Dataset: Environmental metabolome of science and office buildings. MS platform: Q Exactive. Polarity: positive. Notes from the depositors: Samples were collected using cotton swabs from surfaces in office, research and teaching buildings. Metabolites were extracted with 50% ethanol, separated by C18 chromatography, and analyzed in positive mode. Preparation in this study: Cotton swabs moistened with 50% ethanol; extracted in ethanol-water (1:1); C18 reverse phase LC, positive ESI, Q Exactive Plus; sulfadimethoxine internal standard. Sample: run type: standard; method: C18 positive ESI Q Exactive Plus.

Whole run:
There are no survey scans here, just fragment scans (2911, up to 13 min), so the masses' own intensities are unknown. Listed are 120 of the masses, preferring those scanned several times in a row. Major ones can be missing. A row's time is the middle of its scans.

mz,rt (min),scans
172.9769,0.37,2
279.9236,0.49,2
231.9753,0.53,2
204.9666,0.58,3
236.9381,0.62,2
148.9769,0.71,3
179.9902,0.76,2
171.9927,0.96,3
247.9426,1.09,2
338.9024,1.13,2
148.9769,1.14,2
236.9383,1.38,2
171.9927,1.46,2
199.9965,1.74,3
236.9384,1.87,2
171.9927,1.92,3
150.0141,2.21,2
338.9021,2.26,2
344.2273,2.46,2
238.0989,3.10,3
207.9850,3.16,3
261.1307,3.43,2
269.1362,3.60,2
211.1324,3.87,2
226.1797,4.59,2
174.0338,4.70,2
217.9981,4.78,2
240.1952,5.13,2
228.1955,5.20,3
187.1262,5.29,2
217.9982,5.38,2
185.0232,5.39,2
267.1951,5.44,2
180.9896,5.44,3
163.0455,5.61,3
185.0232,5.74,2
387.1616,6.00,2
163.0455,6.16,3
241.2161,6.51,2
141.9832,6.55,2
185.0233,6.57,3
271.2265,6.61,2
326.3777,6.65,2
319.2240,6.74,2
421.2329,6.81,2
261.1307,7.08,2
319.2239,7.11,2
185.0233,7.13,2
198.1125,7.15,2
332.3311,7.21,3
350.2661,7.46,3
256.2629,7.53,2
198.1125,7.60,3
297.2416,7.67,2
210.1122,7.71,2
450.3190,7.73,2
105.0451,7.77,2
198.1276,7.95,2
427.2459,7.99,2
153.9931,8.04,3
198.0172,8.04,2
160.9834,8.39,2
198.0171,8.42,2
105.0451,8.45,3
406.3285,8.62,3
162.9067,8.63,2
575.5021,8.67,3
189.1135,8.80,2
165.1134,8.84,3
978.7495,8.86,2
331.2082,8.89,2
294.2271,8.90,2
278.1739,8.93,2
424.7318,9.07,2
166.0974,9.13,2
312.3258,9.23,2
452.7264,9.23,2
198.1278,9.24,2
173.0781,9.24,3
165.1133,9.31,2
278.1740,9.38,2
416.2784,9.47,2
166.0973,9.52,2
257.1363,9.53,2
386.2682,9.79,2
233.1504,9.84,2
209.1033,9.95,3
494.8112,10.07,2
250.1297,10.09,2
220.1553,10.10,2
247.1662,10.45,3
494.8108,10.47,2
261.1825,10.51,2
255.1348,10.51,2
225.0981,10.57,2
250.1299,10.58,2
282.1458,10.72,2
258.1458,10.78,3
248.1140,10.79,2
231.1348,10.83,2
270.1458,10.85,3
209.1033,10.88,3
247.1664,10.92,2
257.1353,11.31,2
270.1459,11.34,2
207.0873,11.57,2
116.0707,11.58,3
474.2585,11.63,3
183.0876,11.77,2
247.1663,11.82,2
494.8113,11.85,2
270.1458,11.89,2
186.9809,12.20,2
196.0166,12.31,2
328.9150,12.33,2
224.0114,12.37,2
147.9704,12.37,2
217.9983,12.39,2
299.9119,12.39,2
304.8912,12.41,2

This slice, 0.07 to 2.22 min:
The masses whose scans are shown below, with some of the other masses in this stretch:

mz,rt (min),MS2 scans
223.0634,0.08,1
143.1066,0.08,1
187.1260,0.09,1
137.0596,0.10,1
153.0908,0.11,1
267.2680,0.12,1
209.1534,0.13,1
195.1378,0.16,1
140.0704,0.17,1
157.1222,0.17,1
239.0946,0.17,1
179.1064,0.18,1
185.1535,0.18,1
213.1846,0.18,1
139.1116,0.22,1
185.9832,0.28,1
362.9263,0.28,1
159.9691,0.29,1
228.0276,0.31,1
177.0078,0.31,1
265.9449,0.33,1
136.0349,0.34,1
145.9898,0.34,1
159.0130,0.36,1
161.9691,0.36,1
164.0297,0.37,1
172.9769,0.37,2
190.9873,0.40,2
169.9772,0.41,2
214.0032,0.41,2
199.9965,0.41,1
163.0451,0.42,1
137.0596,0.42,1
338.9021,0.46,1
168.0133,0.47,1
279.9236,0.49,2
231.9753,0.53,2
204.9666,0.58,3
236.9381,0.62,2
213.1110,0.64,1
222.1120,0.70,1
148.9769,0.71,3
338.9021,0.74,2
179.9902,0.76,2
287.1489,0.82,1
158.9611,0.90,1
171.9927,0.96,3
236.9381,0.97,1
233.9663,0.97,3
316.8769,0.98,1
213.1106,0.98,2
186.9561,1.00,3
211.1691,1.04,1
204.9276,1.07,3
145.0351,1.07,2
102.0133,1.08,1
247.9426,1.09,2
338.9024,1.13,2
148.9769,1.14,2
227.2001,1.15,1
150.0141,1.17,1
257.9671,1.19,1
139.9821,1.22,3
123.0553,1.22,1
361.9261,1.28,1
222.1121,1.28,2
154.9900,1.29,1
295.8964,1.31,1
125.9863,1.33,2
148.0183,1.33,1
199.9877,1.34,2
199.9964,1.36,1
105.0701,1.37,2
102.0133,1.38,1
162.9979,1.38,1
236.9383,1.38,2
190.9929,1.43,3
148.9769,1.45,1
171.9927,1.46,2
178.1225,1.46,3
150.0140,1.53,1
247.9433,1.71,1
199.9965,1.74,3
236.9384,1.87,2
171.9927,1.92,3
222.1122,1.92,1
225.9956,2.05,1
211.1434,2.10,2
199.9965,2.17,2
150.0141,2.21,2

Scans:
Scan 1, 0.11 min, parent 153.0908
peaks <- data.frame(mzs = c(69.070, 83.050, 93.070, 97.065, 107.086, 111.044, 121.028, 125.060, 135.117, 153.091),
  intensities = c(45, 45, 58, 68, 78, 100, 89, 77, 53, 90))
Ion formula C9H13O2+; adduct and structure open. Estimated probability 1.00.
Fragment ions:
  m/z 153.091 C9H13O2+ (precursor)
  m/z 125.060 C7H9O2+
  m/z 111.044 C6H7O2+
  m/z 107.086 C8H11+
  m/z 97.065 C6H9O+
  m/z 93.070 C7H9+
  m/z 83.050 C5H7O+
  m/z 69.070 C5H9+

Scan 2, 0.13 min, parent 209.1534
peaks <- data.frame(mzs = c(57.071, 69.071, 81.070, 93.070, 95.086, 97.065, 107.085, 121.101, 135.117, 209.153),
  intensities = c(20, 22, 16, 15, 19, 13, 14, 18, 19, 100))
Ion formula C13H21O2+; adduct and structure open. Estimated probability 1.00.
Fragment ions:
  m/z 209.153 C13H21O2+ (precursor)
  m/z 135.117 C10H15+
  m/z 121.101 C9H13+
  m/z 107.085 C8H11+
  m/z 97.065 C6H9O+
  m/z 95.086 C7H11+
  m/z 93.070 C7H9+
  m/z 81.070 C6H9+
  m/z 69.071 C5H9+
  m/z 57.071 C4H9+

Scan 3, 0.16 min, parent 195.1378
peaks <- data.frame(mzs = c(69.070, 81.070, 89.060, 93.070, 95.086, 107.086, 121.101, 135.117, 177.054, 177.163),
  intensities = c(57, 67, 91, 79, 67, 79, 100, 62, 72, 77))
Ion formula C12H19O2+; adduct and structure open. Estimated probability 1.00.
Fragment ions:
  m/z 135.117 C10H15+
  m/z 121.101 C9H13+
  m/z 107.086 C8H11+
  m/z 95.086 C7H11+
  m/z 93.070 C7H9+
  m/z 81.070 C6H9+
  m/z 69.070 C5H9+

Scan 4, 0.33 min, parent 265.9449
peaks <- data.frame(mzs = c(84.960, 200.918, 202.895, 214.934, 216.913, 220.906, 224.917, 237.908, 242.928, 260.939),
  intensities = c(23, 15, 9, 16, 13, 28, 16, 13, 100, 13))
Likely inorganic or metal-containing ion. Estimated probability 0.80.

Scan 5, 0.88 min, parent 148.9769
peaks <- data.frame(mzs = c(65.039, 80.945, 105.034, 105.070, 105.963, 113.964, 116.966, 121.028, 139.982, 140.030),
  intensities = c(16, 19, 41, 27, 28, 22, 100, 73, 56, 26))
Likely inorganic or metal-containing ion. A better scan would help confirm this. Estimated probability 0.78.

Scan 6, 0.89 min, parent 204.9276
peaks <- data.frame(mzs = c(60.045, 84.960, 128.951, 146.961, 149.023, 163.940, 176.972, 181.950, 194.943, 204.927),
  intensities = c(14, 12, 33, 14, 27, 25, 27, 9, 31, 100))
No formula scored well. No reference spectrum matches.

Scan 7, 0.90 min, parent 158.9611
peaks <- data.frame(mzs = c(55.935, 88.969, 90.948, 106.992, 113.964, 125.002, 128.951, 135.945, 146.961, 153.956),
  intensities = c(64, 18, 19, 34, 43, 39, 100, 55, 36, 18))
Likely inorganic or metal-containing ion. Estimated probability 0.80.

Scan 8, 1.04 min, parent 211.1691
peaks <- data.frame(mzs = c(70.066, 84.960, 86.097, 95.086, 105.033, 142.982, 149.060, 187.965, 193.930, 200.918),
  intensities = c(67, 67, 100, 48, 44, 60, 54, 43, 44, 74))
Fragments with one fitting formula: 95.086 C7H11+. No formula scored well. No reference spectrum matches.

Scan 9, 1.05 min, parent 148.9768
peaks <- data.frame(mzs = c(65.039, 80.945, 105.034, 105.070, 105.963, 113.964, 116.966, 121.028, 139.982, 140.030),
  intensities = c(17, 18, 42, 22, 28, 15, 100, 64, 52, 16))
Likely inorganic or metal-containing ion. Estimated probability 0.80.

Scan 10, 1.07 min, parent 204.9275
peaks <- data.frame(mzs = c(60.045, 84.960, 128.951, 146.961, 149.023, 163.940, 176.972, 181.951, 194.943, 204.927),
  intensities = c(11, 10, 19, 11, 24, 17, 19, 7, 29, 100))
No formula scored well. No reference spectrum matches.

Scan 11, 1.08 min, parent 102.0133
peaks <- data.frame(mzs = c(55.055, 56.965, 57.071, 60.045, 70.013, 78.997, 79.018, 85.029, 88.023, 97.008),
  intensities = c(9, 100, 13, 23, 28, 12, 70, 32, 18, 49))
No formula scored well. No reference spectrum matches.

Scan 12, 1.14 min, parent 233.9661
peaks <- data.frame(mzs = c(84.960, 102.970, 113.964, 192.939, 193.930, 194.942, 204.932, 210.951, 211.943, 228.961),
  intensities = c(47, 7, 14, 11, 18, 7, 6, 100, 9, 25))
Likely inorganic or metal-containing ion. Estimated probability 0.80.

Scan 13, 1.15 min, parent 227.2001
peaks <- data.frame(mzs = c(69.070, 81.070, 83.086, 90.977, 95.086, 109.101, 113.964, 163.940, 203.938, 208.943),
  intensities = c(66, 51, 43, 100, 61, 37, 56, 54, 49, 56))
Fragments with one fitting formula: 109.101 C8H13+, 95.086 C7H11+, 83.086 C6H11+, 81.070 C6H9+, 69.070 C5H9+. No formula scored well. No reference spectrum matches.

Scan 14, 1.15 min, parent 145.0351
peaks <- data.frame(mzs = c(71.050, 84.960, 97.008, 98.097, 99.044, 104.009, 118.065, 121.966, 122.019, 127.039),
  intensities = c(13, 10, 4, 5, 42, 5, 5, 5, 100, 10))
No formula scored well. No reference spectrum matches.

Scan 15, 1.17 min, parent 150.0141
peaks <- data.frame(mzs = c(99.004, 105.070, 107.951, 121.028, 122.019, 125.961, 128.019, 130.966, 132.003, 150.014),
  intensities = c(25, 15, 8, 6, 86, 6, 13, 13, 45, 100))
Mass differences fit H2O to 132.003, CO to 122.019. No formula scored well. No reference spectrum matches.

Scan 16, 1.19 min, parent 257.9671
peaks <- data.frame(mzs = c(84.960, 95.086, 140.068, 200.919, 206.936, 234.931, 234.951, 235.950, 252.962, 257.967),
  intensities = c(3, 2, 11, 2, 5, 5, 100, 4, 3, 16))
Likely inorganic or metal-containing ion. Estimated probability 0.80.

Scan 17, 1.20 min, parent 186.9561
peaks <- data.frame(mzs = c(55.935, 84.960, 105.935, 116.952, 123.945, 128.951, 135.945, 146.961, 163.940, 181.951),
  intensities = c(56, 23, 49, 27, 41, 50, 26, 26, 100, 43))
Likely inorganic or metal-containing ion. Estimated probability 0.80.

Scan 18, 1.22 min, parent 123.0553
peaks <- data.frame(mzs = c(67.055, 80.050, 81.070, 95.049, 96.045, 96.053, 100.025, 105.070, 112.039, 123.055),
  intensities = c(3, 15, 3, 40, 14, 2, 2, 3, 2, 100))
Ion formula C6H7N2O+; adduct and structure open.

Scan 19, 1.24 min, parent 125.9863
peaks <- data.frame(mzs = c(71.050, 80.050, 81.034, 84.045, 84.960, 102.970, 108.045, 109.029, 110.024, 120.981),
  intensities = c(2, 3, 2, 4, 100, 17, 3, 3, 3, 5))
Reads as calcium adduct ion (CaC3H4NO2+). Estimated probability 0.65.

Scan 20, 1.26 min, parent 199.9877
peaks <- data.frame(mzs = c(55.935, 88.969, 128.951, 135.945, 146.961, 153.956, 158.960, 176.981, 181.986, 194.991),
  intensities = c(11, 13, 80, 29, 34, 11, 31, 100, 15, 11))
Likely inorganic or metal-containing ion. Estimated probability 0.80.

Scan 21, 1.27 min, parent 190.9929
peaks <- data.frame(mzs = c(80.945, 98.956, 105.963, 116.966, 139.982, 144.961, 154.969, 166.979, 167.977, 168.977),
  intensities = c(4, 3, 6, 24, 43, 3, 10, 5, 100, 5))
Likely inorganic or metal-containing ion. Estimated probability 0.80.

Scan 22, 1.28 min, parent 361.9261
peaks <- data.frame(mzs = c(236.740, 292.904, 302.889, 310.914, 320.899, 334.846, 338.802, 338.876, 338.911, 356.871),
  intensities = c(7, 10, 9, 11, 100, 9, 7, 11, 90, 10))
Likely inorganic or metal-containing ion. Estimated probability 0.80.

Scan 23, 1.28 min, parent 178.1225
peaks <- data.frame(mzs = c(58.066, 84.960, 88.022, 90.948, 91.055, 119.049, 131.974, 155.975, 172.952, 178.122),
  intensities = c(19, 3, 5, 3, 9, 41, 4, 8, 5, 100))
C11H16NO+; most likely C11H15NO as [M+H]+. No structure assigned. A better scan would help confirm this. Estimated probability 0.89.
Fragment ions:
  m/z 178.122 C11H16NO+ (precursor)
  m/z 119.049 C8H7O+
  m/z 91.055 C7H7+
  m/z 58.066 C3H8N+

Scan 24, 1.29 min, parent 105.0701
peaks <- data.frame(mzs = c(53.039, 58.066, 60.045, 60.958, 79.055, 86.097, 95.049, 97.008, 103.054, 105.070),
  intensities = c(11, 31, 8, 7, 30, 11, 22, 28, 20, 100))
Fragments with one fitting formula: 103.054 C8H7+, 79.055 C6H7+, 53.039 C4H5+. No formula scored well. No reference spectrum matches.

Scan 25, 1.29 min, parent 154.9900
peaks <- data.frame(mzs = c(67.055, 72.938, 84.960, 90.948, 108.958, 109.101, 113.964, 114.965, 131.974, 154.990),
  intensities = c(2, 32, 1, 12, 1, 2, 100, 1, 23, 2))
Likely inorganic or metal-containing ion. Estimated probability 0.80.

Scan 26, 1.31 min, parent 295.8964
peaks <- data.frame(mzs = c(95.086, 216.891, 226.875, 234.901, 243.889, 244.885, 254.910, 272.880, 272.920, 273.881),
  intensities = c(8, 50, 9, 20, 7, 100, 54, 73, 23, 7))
Likely inorganic or metal-containing ion. Estimated probability 0.80.

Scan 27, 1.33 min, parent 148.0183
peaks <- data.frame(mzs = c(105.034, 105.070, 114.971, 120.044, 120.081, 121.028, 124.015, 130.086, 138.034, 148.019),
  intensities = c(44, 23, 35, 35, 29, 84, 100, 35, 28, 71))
No formula scored well. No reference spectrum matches.

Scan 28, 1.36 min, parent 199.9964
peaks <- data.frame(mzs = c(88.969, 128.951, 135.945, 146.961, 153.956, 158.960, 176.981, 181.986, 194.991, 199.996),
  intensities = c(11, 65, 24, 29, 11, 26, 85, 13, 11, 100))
Likely inorganic or metal-containing ion. Estimated probability 0.80.

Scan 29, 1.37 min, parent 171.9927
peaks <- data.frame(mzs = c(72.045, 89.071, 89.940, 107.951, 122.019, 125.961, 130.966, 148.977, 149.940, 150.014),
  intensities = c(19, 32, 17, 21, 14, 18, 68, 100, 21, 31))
Likely inorganic or metal-containing ion. Estimated probability 0.80.

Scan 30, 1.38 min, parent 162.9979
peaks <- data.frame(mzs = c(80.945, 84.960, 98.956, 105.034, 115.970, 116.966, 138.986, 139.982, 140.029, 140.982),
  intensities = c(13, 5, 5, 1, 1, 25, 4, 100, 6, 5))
Likely inorganic or metal-containing ion. Estimated probability 0.80.

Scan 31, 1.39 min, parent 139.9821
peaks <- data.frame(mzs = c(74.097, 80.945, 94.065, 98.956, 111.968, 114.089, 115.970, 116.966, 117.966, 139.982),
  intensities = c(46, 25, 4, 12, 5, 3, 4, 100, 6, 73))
Likely inorganic or metal-containing ion. Estimated probability 0.80.

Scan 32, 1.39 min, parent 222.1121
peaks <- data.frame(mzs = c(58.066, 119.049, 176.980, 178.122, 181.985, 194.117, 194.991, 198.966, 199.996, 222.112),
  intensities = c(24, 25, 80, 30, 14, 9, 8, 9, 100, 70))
Tentative composition C12H16NO3+. This spectrum alone may not be enough to confirm it. Much of the strong signal is not assigned to this ion.

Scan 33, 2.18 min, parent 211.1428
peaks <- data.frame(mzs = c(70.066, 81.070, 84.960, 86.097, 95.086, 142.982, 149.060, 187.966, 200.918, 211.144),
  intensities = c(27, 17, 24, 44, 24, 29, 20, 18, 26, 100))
Ion formula C11H19N2O2+; adduct and structure open. Estimated probability 0.98.
Fragment ions:
  m/z 211.144 C11H19N2O2+ (precursor)
  m/z 95.086 C7H11+
  m/z 86.097 C5H12N+
  m/z 81.070 C6H9+
  m/z 70.066 C4H8N+

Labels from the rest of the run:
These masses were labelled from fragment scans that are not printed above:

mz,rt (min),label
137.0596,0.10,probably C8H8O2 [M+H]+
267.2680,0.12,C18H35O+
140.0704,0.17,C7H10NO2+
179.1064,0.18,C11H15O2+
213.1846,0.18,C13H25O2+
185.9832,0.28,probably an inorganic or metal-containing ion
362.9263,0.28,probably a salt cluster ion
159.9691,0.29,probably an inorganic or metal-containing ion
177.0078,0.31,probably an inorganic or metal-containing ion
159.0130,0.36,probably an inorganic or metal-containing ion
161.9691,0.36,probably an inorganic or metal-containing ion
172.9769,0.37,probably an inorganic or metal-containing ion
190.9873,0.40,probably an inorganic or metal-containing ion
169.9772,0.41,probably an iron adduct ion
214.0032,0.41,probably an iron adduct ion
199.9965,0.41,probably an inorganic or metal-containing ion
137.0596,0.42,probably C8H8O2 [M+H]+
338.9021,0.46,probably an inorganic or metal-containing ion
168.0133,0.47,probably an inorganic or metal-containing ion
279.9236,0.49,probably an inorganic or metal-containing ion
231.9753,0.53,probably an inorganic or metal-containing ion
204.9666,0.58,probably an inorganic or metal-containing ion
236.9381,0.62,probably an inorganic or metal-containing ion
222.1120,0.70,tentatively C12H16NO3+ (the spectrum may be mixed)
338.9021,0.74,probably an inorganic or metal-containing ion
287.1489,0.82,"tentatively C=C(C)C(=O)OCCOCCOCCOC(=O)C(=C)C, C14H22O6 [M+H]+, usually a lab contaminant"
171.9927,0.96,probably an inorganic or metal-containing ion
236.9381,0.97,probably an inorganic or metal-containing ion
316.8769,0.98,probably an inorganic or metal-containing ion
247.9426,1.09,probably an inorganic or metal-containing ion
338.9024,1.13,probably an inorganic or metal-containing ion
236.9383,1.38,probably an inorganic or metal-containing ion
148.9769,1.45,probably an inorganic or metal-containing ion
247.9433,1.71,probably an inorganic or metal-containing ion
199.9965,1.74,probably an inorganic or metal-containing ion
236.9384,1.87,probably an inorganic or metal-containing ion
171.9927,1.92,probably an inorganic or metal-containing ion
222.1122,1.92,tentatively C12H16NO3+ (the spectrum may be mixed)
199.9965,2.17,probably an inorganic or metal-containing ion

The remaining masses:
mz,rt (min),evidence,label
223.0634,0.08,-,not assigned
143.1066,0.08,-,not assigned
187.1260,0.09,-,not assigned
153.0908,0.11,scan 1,C9H13O2+
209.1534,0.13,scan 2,C13H21O2+
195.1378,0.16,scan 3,C12H19O2+
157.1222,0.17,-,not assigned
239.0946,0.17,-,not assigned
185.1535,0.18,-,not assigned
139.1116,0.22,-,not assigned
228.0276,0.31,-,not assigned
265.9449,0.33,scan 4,probably an inorganic or metal-containing ion
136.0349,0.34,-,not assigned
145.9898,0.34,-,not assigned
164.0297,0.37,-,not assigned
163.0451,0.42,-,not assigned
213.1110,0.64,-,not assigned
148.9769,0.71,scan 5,probably an inorganic or metal-containing ion
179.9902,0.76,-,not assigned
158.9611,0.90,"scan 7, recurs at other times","probably an inorganic or metal-containing ion (perhaps background, or a peak's tail)"
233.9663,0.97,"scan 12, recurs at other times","probably an inorganic or metal-containing ion (perhaps background, or a peak's tail)"
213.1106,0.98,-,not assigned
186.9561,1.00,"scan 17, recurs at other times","probably an inorganic or metal-containing ion (perhaps background, or a peak's tail)"
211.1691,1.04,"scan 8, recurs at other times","not assigned (perhaps background, or a peak's tail)"
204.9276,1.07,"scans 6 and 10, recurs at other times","not assigned (perhaps background, or a peak's tail)"
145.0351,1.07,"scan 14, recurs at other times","not assigned (perhaps background, or a peak's tail)"
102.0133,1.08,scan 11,not assigned
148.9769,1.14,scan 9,probably an inorganic or metal-containing ion
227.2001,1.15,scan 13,not assigned
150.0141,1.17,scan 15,not assigned
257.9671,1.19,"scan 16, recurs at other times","probably an inorganic or metal-containing ion (perhaps background, or a peak's tail)"
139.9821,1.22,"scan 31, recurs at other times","probably an inorganic or metal-containing ion (perhaps background, or a peak's tail)"
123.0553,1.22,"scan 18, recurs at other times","probably C6H7N2O+ (perhaps background, or a peak's tail)"
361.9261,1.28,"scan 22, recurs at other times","probably an inorganic or metal-containing ion (perhaps background, or a peak's tail)"
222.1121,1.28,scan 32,tentatively C12H16NO3+ (the spectrum may be mixed)
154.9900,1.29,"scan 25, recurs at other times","probably an inorganic or metal-containing ion (perhaps background, or a peak's tail)"
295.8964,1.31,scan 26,probably an inorganic or metal-containing ion
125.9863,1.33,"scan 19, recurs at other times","probably a calcium adduct ion (perhaps background, or a peak's tail)"
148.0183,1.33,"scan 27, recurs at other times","not assigned (perhaps background, or a peak's tail)"
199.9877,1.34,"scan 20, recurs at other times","probably an inorganic or metal-containing ion (perhaps background, or a peak's tail)"
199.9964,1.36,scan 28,probably an inorganic or metal-containing ion
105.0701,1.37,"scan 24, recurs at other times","not assigned (perhaps background, or a peak's tail)"
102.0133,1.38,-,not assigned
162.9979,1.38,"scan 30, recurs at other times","probably an inorganic or metal-containing ion (perhaps background, or a peak's tail)"
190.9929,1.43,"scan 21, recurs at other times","probably an inorganic or metal-containing ion (perhaps background, or a peak's tail)"
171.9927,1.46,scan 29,probably an inorganic or metal-containing ion
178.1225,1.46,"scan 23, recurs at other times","probably C11H15NO [M+H]+ (perhaps background, or a peak's tail)"
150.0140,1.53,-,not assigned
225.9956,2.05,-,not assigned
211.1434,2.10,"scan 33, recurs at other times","C11H19N2O2+ (perhaps background, or a peak's tail)"
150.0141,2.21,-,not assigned